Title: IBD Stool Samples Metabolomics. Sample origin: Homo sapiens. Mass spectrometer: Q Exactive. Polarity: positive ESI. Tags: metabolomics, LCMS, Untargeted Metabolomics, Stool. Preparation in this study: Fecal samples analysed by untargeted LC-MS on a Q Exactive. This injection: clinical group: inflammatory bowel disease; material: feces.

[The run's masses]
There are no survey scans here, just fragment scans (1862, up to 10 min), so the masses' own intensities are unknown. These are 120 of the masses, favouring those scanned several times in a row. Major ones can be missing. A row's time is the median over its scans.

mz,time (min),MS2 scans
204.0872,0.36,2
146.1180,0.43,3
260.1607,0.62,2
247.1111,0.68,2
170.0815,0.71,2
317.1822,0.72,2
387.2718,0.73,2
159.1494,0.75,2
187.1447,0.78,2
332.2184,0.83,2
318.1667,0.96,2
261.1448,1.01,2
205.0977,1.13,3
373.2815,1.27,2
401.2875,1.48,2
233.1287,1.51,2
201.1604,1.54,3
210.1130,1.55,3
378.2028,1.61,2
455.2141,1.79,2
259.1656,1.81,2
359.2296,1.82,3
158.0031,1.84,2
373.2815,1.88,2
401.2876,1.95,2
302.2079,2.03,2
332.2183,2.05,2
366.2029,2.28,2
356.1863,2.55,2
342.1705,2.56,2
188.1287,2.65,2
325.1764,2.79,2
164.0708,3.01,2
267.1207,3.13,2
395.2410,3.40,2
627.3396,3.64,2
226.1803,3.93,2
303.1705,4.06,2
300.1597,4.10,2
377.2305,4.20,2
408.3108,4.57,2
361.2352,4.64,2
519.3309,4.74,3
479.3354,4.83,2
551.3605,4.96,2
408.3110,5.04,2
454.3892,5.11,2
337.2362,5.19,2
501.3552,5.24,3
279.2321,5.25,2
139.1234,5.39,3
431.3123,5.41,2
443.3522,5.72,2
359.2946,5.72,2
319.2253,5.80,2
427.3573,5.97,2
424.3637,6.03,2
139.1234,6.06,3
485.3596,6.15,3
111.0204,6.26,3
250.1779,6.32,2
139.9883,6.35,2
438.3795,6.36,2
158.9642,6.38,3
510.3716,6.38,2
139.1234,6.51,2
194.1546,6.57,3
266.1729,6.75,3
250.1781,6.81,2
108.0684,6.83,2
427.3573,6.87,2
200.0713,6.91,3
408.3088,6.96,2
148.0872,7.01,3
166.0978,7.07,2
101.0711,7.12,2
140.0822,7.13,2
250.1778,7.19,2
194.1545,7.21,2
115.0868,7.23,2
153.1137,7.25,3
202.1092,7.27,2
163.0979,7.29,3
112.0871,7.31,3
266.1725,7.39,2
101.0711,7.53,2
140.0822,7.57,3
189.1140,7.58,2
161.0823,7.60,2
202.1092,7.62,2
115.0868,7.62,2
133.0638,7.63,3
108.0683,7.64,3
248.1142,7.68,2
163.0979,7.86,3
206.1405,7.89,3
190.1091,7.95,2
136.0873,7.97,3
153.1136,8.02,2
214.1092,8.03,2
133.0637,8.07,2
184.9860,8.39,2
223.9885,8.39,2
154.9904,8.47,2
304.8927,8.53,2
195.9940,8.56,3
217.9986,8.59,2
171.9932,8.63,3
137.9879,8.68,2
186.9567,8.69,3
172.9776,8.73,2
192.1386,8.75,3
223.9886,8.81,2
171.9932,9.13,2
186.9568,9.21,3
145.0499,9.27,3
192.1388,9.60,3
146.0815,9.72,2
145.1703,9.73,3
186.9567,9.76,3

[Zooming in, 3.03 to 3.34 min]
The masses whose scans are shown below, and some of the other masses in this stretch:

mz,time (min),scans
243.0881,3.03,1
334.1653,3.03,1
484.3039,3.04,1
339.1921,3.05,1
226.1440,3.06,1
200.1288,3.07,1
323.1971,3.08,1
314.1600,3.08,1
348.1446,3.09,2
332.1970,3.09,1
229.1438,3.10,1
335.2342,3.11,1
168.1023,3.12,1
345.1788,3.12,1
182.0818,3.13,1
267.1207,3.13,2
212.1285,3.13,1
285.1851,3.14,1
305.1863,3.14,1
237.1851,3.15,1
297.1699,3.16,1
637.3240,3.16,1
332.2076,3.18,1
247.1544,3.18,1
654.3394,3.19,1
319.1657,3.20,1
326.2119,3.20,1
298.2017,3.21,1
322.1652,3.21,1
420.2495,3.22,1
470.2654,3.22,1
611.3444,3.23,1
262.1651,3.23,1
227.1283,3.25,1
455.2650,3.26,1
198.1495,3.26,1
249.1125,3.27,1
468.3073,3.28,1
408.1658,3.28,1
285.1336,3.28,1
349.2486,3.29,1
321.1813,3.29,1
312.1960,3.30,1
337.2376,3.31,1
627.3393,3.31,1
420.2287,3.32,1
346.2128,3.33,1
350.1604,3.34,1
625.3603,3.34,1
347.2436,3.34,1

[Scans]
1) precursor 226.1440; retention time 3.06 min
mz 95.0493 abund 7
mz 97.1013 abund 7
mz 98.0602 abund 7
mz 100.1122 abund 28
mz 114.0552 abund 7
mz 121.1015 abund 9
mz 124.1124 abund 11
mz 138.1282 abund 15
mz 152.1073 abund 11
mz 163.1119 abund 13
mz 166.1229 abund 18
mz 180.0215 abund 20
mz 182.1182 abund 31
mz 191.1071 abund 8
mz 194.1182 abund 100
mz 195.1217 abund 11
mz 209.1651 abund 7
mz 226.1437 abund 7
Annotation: Likely formula C12H19NO3 ([M+H]+, ion C12H20NO3+).
Annotated peaks:
226.1437 = C12H20NO3+ (precursor)
194.1182 = C11H16NO2+ (loss of CH4O)
191.1071 = C12H15O2+ (loss of H2O + NH3)
182.1182 = C10H16NO2+ (loss of C2H4O)
166.1229 = C10H16NO+ (loss of C2H4O2)
163.1119 = C11H15O+ (loss of CH5NO2)
152.1073 = C9H14NO+ (loss of C3H6O2)
138.1282 = C9H16N+ (loss of C3H4O3)
124.1124 = C8H14N+
121.1015 = C9H13+
114.0552 = C5H8NO2+
100.1122 = C6H14N+
98.0602 = C5H8NO+
97.1013 = C7H13+
95.0493 = C6H7O+

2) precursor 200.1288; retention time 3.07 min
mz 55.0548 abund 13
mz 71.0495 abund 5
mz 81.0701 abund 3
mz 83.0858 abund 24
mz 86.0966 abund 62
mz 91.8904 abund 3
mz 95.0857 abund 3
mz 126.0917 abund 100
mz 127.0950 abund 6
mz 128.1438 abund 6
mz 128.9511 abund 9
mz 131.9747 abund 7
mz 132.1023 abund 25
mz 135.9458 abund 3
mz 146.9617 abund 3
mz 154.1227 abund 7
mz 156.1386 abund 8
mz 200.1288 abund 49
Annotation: Ion formula C10H18NO3+; adduct and structure open.
Annotated peaks:
200.1288 = C10H18NO3+ (precursor)
156.1386 = C9H18NO+ (loss of CO2)
154.1227 = C9H16NO+ (loss of CH2O2)
132.1023 = C6H14NO2+ (loss of C4H4O)
128.1438 = C8H18N+ (loss of C2O3)
126.0917 = C7H12NO+ (loss of C3H6O2)
86.0966 = C5H12N+
83.0858 = C6H11+
71.0495 = C4H7O+
55.0548 = C4H7+

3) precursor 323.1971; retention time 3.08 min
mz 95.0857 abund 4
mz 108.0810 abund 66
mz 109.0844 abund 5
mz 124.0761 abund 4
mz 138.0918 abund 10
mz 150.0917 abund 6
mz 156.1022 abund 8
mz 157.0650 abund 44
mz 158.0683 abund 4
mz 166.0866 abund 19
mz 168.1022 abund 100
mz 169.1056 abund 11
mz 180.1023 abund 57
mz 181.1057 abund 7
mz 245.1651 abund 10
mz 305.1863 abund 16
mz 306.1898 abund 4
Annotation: Best ion formula, uncertain: C17H27N2O4+.
Annotated peaks:
305.1863 = C17H25N2O3+ (loss of H2O)
245.1651 = C15H21N2O+ (loss of C2H6O3)
180.1023 = C10H14NO2+
168.1022 = C9H14NO2+
166.0866 = C9H12NO2+
157.0650 = C11H9O+
156.1022 = C8H14NO2+
150.0917 = C9H12NO+
138.0918 = C8H12NO+
108.0810 = C7H10N+

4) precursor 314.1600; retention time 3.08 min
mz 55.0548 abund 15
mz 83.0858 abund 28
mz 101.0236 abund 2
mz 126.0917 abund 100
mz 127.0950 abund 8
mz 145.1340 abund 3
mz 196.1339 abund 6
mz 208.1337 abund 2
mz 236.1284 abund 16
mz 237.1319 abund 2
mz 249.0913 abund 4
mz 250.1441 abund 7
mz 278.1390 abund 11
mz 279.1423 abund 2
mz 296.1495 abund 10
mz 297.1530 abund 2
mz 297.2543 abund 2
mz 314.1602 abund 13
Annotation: Ion formula C15H24NO6+; adduct and structure open. Likely class: Carboxylic acids and derivatives.
Annotated peaks:
314.1602 = C15H24NO6+ (precursor)
296.1495 = C15H22NO5+ (loss of H2O)
278.1390 = C15H20NO4+ (loss of 2 H2O)
250.1441 = C14H20NO3+ (loss of CH2O2 + H2O)
236.1284 = C13H18NO3+ (loss of C2H6O3)
196.1339 = C11H18NO2+
126.0917 = C7H12NO+
83.0858 = C6H11+
55.0548 = C4H7+

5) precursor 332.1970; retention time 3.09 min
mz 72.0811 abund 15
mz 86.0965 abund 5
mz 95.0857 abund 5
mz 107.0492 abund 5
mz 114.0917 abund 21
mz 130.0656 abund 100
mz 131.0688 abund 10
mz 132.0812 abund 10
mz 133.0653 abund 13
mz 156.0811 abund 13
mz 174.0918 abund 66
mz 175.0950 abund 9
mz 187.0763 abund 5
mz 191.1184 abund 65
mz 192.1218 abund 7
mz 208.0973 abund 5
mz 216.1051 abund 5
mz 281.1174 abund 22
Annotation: Likely formula C18H25N3O3 ([M+H]+, ion C18H26N3O3+). Likely class: Carboxylic acids and derivatives.
Candidates for C18H25N3O3 [M+H]+, with the chance of each:
CC(=O)NC(C(=O)NC(CO)Cc1c[nH]c2ccccc12)C(C)C (in silico), p=19%
other, p=81%
Annotated peaks:
208.0973 = C11H14NO3+
191.1184 = C11H15N2O+
187.0763 = C12H11O2+
174.0918 = C11H12NO+
156.0811 = C11H10N+
133.0653 = C9H9O+
132.0812 = C9H10N+
130.0656 = C9H8N+
114.0917 = C6H12NO+
107.0492 = C7H7O+
95.0857 = C7H11+
86.0965 = C5H12N+
72.0811 = C4H10N+

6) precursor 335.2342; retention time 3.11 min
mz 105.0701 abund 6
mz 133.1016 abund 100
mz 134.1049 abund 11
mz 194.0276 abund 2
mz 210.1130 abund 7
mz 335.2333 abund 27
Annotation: Candidate ion formulas, none certain: C19H31N2O3+, score 0.42. Low-mass fragments fit 133.1016 C10H13+, 105.0701 C8H9+.

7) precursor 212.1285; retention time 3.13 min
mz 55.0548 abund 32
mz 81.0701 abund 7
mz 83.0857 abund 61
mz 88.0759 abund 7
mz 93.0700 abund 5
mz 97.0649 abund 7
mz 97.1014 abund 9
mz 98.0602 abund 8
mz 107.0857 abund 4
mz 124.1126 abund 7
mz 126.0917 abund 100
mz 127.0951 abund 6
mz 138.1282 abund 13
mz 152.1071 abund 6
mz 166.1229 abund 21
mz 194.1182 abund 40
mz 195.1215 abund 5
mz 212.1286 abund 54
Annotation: Ion formula C11H18NO3+; adduct and structure open.
Annotated peaks:
212.1286 = C11H18NO3+ (precursor)
194.1182 = C11H16NO2+ (loss of H2O)
166.1229 = C10H16NO+ (loss of CH2O2)
152.1071 = C9H14NO+ (loss of C2H4O2)
138.1282 = C9H16N+ (loss of C2H2O3)
126.0917 = C7H12NO+ (loss of C4H6O2)
124.1126 = C8H14N+ (loss of C3H4O3)
107.0857 = C8H11+
98.0602 = C5H8NO+
97.1014 = C7H13+
97.0649 = C6H9O+
93.0700 = C7H9+
88.0759 = C4H10NO+
83.0857 = C6H11+
81.0701 = C6H9+
55.0548 = C4H7+

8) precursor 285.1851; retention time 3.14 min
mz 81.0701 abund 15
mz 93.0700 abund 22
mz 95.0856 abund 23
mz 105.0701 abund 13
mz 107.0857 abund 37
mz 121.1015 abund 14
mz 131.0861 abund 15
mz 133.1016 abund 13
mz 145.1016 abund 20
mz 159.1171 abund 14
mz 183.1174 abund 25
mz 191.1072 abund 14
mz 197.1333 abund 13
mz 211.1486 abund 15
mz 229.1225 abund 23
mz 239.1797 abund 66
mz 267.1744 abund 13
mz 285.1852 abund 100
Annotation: Neutral losses: H2O to 267.1744, CH2O2 to 239.1797, C4H8 to 229.1225. Low-mass fragments fit 159.1171 C12H15+, 145.1016 C11H13+, 133.1016 C10H13+, 131.0861 C10H11+, 121.1015 C9H13+, 107.0857 C8H11+, 105.0701 C8H9+, 95.0856 C7H11+, 93.0700 C7H9+, 81.0701 C6H9+.

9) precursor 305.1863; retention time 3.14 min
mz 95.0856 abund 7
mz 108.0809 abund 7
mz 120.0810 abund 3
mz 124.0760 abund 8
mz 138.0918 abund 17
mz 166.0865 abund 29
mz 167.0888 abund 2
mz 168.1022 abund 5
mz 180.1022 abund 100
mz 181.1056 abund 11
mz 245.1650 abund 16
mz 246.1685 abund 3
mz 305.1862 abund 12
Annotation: Ion formula C17H25N2O3+; adduct and structure open.
Annotated peaks:
305.1862 = C17H25N2O3+ (precursor)
245.1650 = C15H21N2O+ (loss of C2H4O2)
180.1022 = C10H14NO2+
168.1022 = C9H14NO2+
166.0865 = C9H12NO2+
138.0918 = C8H12NO+
124.0760 = C7H10NO+
108.0809 = C7H10N+
95.0856 = C7H11+

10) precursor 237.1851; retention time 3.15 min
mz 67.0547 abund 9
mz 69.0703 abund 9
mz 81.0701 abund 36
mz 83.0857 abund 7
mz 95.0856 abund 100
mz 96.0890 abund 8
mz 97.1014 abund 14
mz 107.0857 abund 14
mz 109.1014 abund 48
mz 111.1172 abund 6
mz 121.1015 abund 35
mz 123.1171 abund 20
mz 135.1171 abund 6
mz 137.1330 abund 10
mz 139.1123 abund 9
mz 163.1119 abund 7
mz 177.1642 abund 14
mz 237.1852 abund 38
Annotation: Ion formula C15H25O2+; adduct and structure open.
Annotated peaks:
237.1852 = C15H25O2+ (precursor)
177.1642 = C13H21+ (loss of C2H4O2)
163.1119 = C11H15O+ (loss of C4H10O)
139.1123 = C9H15O+ (loss of C6H10O)
137.1330 = C10H17+
135.1171 = C10H15+
123.1171 = C9H15+
121.1015 = C9H13+
111.1172 = C8H15+
109.1014 = C8H13+
107.0857 = C8H11+
97.1014 = C7H13+
95.0856 = C7H11+
83.0857 = C6H11+
81.0701 = C6H9+
69.0703 = C5H9+
67.0547 = C5H7+

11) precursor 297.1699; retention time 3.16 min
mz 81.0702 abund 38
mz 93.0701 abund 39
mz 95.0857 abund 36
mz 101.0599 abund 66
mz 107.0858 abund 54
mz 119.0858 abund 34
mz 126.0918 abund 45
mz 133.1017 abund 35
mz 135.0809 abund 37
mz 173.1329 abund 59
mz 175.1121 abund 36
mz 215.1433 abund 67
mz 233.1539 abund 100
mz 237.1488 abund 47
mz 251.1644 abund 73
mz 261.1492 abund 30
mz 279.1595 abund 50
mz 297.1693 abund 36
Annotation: Neutral losses: H2O to 279.1595, CH2O2 to 251.1644, C2H4O2 to 237.1488, CH2O2 + H2O to 233.1539. Low-mass fragments fit 173.1329 C13H17+, 135.0809 C9H11O+, 133.1017 C10H13+, 126.0918 C7H12NO+, 119.0858 C9H11+, 107.0858 C8H11+, 101.0599 C5H9O2+, 95.0857 C7H11+, 93.0701 C7H9+, 81.0702 C6H9+.

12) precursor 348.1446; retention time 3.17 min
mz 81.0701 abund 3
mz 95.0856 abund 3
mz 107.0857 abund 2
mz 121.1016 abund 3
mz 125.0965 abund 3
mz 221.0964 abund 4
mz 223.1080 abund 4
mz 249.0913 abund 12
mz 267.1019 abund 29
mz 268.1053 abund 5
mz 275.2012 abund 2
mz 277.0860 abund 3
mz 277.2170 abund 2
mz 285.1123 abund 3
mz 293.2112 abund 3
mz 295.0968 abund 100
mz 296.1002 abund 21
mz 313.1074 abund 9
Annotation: Likely formula C18H18O6 ([M+NH4]+, ion C18H22NO6+).
Candidates for C18H18O6 [M+NH4]+, with the chance of each:
O=C(O)CCc1ccc(O)c(-c2cc(CCC(=O)O)ccc2O)c1, p=21%
2,2-bis(3-hydroxyphenyl)hexanedioic acid, O=C(O)CCCC(C(=O)O)(c1cccc(O)c1)c1cccc(O)c1, p=5%
other, p=74%
Annotated peaks:
313.1074 = C18H17O5+ (loss of H2O + NH3)
295.0968 = C18H15O4+ (loss of 2 H2O + NH3)
267.1019 = C17H15O3+
249.0913 = C17H13O2+
221.0964 = C16H13O+

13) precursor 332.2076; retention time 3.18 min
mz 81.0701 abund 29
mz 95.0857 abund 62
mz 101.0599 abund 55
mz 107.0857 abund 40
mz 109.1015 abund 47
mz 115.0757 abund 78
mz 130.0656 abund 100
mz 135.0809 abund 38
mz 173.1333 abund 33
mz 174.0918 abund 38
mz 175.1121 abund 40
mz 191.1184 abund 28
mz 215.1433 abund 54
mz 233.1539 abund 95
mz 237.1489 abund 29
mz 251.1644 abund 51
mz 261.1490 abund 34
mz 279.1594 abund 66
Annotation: Best ion formula, uncertain: C16H30NO6+. The call may need more than this one scan.
Annotated peaks:
279.1594 = C16H23O4+ (loss of 2 H2O + NH3)
261.1490 = C16H21O3+
251.1644 = C15H23O3+
237.1489 = C14H21O3+
233.1539 = C15H21O2+
215.1433 = C15H19O+
175.1121 = C12H15O+
174.0918 = C11H12NO+
173.1333 = C13H17+
135.0809 = C9H11O+
115.0757 = C6H11O2+
109.1015 = C8H13+
107.0857 = C8H11+
101.0599 = C5H9O2+
95.0857 = C7H11+
81.0701 = C6H9+

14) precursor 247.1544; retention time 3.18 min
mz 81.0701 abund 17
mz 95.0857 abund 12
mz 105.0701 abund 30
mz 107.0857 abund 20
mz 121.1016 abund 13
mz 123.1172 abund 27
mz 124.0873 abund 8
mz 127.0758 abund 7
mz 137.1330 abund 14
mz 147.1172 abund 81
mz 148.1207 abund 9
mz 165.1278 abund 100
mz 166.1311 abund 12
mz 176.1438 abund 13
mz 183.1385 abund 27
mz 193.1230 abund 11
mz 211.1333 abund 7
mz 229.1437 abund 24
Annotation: Likely formula C12H22O5 ([M+H]+, ion C12H23O5+).
Annotated peaks:
229.1437 = C12H21O4+ (loss of H2O)
211.1333 = C12H19O3+ (loss of 2 H2O)
193.1230 = C12H17O2+ (loss of 3 H2O)
183.1385 = C11H19O2+ (loss of CH2O2 + H2O)
165.1278 = C11H17O+
147.1172 = C11H15+
137.1330 = C10H17+
127.0758 = C7H11O2+
123.1172 = C9H15+
121.1016 = C9H13+
107.0857 = C8H11+
105.0701 = C8H9+
95.0857 = C7H11+
81.0701 = C6H9+

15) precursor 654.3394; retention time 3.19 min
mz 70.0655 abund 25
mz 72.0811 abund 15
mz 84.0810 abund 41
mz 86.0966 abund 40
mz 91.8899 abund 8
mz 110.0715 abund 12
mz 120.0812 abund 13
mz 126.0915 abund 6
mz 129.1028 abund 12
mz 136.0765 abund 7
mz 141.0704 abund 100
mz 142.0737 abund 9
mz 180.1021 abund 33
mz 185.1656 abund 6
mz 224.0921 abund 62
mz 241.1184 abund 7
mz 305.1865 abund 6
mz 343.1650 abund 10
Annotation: Candidate ion formulas, none certain: C35H48N3O9+, score 0.12. Low-mass fragments fit 141.0704 C11H9+, 136.0765 C8H10NO+, 129.1028 C6H13N2O+, 126.0915 C7H12NO+, 120.0812 C8H10N+, 110.0715 C5H8N3+, 86.0966 C5H12N+, 84.0810 C5H10N+, 72.0811 C4H10N+, 70.0655 C4H8N+. Commonly read as 86.0966 (leucine or isoleucine immonium), 84.0810 (lysine or pipecolate immonium), 70.0655 (proline immonium), though other structures fit.

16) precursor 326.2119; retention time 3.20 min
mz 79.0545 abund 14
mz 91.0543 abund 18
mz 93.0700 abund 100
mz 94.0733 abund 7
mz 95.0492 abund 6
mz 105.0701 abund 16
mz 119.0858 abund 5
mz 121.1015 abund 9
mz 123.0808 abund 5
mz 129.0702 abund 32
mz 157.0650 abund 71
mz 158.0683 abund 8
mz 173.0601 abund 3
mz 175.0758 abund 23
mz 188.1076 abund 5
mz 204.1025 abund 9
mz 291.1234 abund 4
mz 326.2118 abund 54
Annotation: Ion formula C21H28NO2+; adduct and structure open.
Annotated peaks:
326.2118 = C21H28NO2+ (precursor)
204.1025 = C12H14NO2+
188.1076 = C12H14NO+
175.0758 = C11H11O2+
157.0650 = C11H9O+
129.0702 = C10H9+
123.0808 = C8H11O+
121.1015 = C9H13+
119.0858 = C9H11+
105.0701 = C8H9+
95.0492 = C6H7O+
93.0700 = C7H9+
91.0543 = C7H7+
79.0545 = C6H7+

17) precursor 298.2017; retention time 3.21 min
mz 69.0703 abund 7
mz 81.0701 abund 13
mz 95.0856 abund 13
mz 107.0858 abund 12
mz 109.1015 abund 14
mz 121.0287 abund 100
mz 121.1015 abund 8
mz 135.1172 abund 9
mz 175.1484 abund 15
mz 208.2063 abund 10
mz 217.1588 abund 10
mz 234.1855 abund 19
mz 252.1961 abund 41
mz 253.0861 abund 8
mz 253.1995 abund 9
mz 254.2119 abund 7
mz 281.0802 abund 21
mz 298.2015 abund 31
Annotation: Likely formula C16H27NO4 ([M+H]+, ion C16H28NO4+).
Annotated peaks:
298.2015 = C16H28NO4+ (precursor)
254.2119 = C15H28NO2+ (loss of CO2)
252.1961 = C15H26NO2+ (loss of CH2O2)
234.1855 = C15H24NO+ (loss of CH2O2 + H2O)
217.1588 = C15H21O+
208.2063 = C14H26N+ (loss of C2H2O4)
175.1484 = C13H19+
135.1172 = C10H15+
121.1015 = C9H13+
121.0287 = C7H5O2+
109.1015 = C8H13+
107.0858 = C8H11+
95.0856 = C7H11+
81.0701 = C6H9+
69.0703 = C5H9+

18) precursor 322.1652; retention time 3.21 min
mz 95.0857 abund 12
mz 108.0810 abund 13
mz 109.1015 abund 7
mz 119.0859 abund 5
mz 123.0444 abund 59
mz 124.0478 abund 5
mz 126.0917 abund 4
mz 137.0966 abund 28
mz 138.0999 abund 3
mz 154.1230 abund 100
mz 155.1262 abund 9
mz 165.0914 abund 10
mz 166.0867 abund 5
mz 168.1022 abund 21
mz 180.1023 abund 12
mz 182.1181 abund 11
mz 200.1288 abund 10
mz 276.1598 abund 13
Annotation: Best ion formula, uncertain: C17H24NO5+. This ion alone may not settle the call.
Annotated peaks:
276.1598 = C16H22NO3+ (loss of CH2O2)
200.1288 = C10H18NO3+
182.1181 = C10H16NO2+
180.1023 = C10H14NO2+
168.1022 = C9H14NO2+
166.0867 = C9H12NO2+
165.0914 = C10H13O2+
154.1230 = C9H16NO+
137.0966 = C9H13O+
123.0444 = C7H7O2+
119.0859 = C9H11+
109.1015 = C8H13+
108.0810 = C7H10N+
95.0857 = C7H11+

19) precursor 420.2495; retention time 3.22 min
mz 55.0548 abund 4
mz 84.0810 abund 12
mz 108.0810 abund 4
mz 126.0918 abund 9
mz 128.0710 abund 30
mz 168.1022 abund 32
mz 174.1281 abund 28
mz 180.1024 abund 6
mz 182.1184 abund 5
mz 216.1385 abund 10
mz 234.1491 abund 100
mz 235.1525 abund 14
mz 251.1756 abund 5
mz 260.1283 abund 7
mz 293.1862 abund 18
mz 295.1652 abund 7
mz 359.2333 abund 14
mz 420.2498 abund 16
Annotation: Best ion formula, uncertain: C22H34N3O5+.
Annotated peaks:
420.2498 = C22H34N3O5+ (precursor)
359.2333 = C21H31N2O3+ (loss of CH3NO2)
295.1652 = C15H23N2O4+
293.1862 = C16H25N2O3+
260.1283 = C15H18NO3+
251.1756 = C14H23N2O2+
234.1491 = C14H20NO2+
216.1385 = C14H18NO+
182.1184 = C10H16NO2+
180.1024 = C10H14NO2+
174.1281 = C12H16N+
168.1022 = C9H14NO2+
128.0710 = C6H10NO2+
126.0918 = C7H12NO+
108.0810 = C7H10N+
84.0810 = C5H10N+
55.0548 = C4H7+

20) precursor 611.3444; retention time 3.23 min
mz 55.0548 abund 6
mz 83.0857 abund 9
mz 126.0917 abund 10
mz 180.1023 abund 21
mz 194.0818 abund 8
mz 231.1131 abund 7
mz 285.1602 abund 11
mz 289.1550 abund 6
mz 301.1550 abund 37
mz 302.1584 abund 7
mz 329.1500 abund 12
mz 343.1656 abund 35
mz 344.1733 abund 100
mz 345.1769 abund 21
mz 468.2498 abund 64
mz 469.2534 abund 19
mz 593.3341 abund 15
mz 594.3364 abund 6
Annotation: Likely formula C33H46N4O7 ([M+H]+, ion C33H47N4O7+). Likely class: Tetrapyrroles and derivatives.
Annotated peaks:
593.3341 = C33H45N4O6+ (loss of H2O)
468.2498 = C26H34N3O5+
344.1733 = C19H24N2O4+•
343.1656 = C19H23N2O4+
329.1500 = C18H21N2O4+
301.1550 = C17H21N2O3+
289.1550 = C16H21N2O3+
285.1602 = C17H21N2O2+
231.1131 = C13H15N2O2+
194.0818 = C10H12NO3+
180.1023 = C10H14NO2+
126.0917 = C7H12NO+
83.0857 = C6H11+
55.0548 = C4H7+

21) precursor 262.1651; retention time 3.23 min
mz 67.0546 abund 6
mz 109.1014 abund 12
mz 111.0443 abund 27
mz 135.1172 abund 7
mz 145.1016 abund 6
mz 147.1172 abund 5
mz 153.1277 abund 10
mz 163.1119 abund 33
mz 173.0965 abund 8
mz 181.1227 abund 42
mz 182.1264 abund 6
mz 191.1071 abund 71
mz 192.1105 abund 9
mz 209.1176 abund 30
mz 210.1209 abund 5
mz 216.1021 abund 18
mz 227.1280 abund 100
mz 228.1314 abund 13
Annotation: Likely formula C12H20O5 ([M+NH4]+, ion C12H24NO5+).
Annotated peaks:
227.1280 = C12H19O4+ (loss of H2O + NH3)
209.1176 = C12H17O3+ (loss of 2 H2O + NH3)
191.1071 = C12H15O2+
181.1227 = C11H17O2+
173.0965 = C12H13O+
163.1119 = C11H15O+
153.1277 = C10H17O+
147.1172 = C11H15+
145.1016 = C11H13+
135.1172 = C10H15+
111.0443 = C6H7O2+
109.1014 = C8H13+
67.0546 = C5H7+

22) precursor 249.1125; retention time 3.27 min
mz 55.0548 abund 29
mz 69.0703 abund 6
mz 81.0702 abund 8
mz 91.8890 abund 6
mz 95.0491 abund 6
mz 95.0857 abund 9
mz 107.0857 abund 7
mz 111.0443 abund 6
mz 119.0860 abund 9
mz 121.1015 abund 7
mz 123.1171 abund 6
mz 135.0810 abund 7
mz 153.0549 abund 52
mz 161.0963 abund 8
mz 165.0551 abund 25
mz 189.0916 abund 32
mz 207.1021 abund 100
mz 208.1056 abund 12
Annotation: Ion formula C14H17O4+; adduct and structure open.
Annotated peaks:
207.1021 = C12H15O3+ (loss of C2H2O)
189.0916 = C12H13O2+ (loss of C2H4O2)
165.0551 = C9H9O3+ (loss of C5H8O)
161.0963 = C11H13O+ (loss of C3H4O3)
153.0549 = C8H9O3+ (loss of C6H8O)
135.0810 = C9H11O+
121.1015 = C9H13+
119.0860 = C9H11+
111.0443 = C6H7O2+
107.0857 = C8H11+
95.0857 = C7H11+
95.0491 = C6H7O+
81.0702 = C6H9+
69.0703 = C5H9+
55.0548 = C4H7+

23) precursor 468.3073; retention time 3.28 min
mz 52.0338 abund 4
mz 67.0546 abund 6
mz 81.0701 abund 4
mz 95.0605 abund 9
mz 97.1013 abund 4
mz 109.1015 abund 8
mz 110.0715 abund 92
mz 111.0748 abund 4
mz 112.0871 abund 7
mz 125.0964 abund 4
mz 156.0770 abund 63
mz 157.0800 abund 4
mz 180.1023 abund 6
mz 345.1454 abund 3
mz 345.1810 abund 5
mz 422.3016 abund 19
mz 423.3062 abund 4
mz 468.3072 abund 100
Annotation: Likely formula C24H41N3O6 ([M+H]+, ion C24H42N3O6+).
Annotated peaks:
468.3072 = C24H42N3O6+ (precursor)
422.3016 = C23H40N3O4+ (loss of CH2O2)
180.1023 = C10H14NO2+
156.0770 = C6H10N3O2+
125.0964 = C8H13O+
112.0871 = C5H10N3+
110.0715 = C5H8N3+
109.1015 = C8H13+
95.0605 = C5H7N2+
81.0701 = C6H9+
67.0546 = C5H7+

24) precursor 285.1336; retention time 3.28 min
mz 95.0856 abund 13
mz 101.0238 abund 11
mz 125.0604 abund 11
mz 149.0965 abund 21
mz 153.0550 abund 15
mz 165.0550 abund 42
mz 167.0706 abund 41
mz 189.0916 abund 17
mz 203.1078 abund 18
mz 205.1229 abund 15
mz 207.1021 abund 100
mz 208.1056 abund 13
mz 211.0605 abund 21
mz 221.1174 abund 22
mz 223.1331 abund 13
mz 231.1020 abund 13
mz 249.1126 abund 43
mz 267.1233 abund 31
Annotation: Likely formula C14H20O6 ([M+H]+, ion C14H21O6+).
Candidates for C14H20O6 [M+H]+, with the chance of each:
Cc1c(CCCC(C)O)oc(CCC(=O)O)c1C(=O)O, p=21%
other, p=79%
Annotated peaks:
267.1233 = C14H19O5+ (loss of H2O)
249.1126 = C14H17O4+ (loss of 2 H2O)
231.1020 = C14H15O3+ (loss of 3 H2O)
223.1331 = C13H19O3+ (loss of CH2O3)
221.1174 = C13H17O3+ (loss of CH2O2 + H2O)
211.0605 = C10H11O5+ (loss of C4H10O)
207.1021 = C12H15O3+ (loss of C2H6O3)
205.1229 = C13H17O2+ (loss of CH4O4)
203.1078 = C13H15O2+
189.0916 = C12H13O2+
167.0706 = C9H11O3+
165.0550 = C9H9O3+
153.0550 = C8H9O3+
149.0965 = C10H13O+
125.0604 = C7H9O2+
101.0238 = C4H5O3+
95.0856 = C7H11+

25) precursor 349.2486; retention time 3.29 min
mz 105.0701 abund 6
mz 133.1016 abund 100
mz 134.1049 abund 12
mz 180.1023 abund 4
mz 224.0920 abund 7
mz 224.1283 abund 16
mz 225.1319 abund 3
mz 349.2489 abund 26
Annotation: Best ion formula, uncertain: C20H33N2O3+.
Annotated peaks:
349.2489 = C20H33N2O3+ (precursor)
224.1283 = C12H18NO3+
180.1023 = C10H14NO2+
133.1016 = C10H13+
105.0701 = C8H9+

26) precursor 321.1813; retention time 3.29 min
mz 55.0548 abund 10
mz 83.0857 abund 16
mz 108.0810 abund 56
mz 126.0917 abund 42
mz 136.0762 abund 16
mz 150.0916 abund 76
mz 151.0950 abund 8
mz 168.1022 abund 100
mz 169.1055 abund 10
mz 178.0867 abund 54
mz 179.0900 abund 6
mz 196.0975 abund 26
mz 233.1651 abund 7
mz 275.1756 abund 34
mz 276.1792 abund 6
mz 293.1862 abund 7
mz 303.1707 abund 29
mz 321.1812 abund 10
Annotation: Likely formula C17H24N2O4 ([M+H]+, ion C17H25N2O4+).
Annotated peaks:
321.1812 = C17H25N2O4+ (precursor)
303.1707 = C17H23N2O3+ (loss of H2O)
293.1862 = C16H25N2O3+ (loss of CO)
275.1756 = C16H23N2O2+ (loss of CH2O2)
233.1651 = C14H21N2O+ (loss of C3H4O3)
196.0975 = C10H14NO3+
178.0867 = C10H12NO2+
168.1022 = C9H14NO2+
150.0916 = C9H12NO+
136.0762 = C8H10NO+
126.0917 = C7H12NO+
108.0810 = C7H10N+
83.0857 = C6H11+
55.0548 = C4H7+

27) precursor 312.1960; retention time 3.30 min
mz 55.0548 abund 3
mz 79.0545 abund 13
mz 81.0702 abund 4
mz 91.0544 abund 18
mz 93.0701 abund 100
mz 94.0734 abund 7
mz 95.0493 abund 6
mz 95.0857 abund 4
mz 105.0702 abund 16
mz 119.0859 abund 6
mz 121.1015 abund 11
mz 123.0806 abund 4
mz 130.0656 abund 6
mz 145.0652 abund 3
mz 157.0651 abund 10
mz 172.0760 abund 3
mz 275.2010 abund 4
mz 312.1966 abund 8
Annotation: Ion formula C20H26NO2+; adduct and structure open.
Annotated peaks:
312.1966 = C20H26NO2+ (precursor)
157.0651 = C11H9O+
130.0656 = C9H8N+
121.1015 = C9H13+
119.0859 = C9H11+
105.0702 = C8H9+
95.0493 = C6H7O+
93.0701 = C7H9+
91.0544 = C7H7+
81.0702 = C6H9+
79.0545 = C6H7+

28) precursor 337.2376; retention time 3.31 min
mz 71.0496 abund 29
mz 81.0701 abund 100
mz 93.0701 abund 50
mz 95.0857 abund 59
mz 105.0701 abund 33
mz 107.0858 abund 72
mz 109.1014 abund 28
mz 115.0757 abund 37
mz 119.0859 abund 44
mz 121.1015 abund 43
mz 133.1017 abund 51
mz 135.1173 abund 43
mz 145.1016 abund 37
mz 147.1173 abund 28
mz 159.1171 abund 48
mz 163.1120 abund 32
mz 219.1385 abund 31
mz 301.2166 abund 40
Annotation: Ion formula C20H33O4+; adduct and structure open.
Annotated peaks:
301.2166 = C20H29O2+ (loss of 2 H2O)
219.1385 = C14H19O2+
163.1120 = C11H15O+
159.1171 = C12H15+
147.1173 = C11H15+
145.1016 = C11H13+
135.1173 = C10H15+
133.1017 = C10H13+
121.1015 = C9H13+
119.0859 = C9H11+
115.0757 = C6H11O2+
109.1014 = C8H13+
107.0858 = C8H11+
105.0701 = C8H9+
95.0857 = C7H11+
93.0701 = C7H9+
81.0701 = C6H9+
71.0496 = C4H7O+

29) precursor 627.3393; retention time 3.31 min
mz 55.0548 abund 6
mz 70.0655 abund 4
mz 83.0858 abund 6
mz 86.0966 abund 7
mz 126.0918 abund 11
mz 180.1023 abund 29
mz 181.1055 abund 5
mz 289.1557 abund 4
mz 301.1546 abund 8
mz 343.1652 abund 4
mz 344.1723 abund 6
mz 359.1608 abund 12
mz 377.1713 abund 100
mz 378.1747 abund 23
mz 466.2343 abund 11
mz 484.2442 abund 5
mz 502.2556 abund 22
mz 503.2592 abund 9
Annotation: Likely formula C33H46N4O8 ([M+H]+, ion C33H47N4O8+). Likely class: Tetrapyrroles and derivatives.
Annotated peaks:
502.2556 = C26H36N3O7+
484.2442 = C26H34N3O6+
466.2343 = C26H32N3O5+
377.1713 = C19H25N2O6+
359.1608 = C19H23N2O5+
344.1723 = C16H26NO7+
343.1652 = C19H23N2O4+
301.1546 = C17H21N2O3+
289.1557 = C16H21N2O3+
180.1023 = C10H14NO2+
126.0918 = C7H12NO+
86.0966 = C5H12N+
83.0858 = C6H11+
70.0655 = C4H8N+
55.0548 = C4H7+

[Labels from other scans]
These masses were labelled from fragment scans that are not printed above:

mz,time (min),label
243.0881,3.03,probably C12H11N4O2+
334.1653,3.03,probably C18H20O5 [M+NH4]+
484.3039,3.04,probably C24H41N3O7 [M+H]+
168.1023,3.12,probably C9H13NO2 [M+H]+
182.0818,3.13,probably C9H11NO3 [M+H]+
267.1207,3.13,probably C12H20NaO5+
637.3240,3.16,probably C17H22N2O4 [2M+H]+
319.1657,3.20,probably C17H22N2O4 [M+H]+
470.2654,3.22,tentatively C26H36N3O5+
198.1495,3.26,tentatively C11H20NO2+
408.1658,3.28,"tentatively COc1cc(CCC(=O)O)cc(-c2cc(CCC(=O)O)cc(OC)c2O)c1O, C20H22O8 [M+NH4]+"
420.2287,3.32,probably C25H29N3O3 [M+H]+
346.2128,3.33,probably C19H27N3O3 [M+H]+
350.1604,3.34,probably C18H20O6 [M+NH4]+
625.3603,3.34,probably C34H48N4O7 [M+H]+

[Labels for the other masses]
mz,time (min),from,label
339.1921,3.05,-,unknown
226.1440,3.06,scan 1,probably C12H19NO3 [M+H]+
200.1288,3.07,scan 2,C10H18NO3+
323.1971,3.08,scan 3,tentatively C17H27N2O4+
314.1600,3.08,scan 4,C15H24NO6+
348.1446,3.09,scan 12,probably C18H18O6 [M+NH4]+
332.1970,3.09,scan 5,probably C18H25N3O3 [M+H]+
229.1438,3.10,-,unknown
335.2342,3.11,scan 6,unknown
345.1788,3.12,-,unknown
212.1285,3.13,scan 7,C11H18NO3+
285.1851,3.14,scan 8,unknown
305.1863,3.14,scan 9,C17H25N2O3+
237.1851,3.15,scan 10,C15H25O2+
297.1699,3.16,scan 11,unknown
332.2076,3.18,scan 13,tentatively C16H30NO6+
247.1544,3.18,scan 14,probably C12H22O5 [M+H]+
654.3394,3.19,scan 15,unknown
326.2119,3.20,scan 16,C21H28NO2+
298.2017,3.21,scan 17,probably C16H27NO4 [M+H]+
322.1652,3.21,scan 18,tentatively C17H24NO5+
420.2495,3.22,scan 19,tentatively C22H34N3O5+
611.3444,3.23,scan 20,probably C33H46N4O7 [M+H]+
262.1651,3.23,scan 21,probably C12H20O5 [M+NH4]+
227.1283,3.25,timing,probably [M+H-H2O]+ of the molecule that gives 262.1651 (C12H20O5)
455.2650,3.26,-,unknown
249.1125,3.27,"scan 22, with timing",probably [M+H-2H2O]+ of the molecule that gives 285.1336 (C14H20O6)
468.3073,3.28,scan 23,probably C24H41N3O6 [M+H]+
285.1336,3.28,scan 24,probably C14H20O6 [M+H]+
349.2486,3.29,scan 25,tentatively C20H33N2O3+
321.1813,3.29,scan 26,probably C17H24N2O4 [M+H]+
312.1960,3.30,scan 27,C20H26NO2+
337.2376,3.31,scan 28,C20H33O4+
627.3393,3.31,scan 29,probably C33H46N4O8 [M+H]+
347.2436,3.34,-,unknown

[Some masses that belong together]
- At 3.23 min, 2 masses probably come from one molecule, C12H20O5: 262.1651 [M+NH4]+ and 227.1283 [M+H-H2O]+.
- At 3.28 min, 2 masses probably come from one molecule, C14H20O6: 285.1336 [M+H]+ and 249.1125 [M+H-2H2O]+.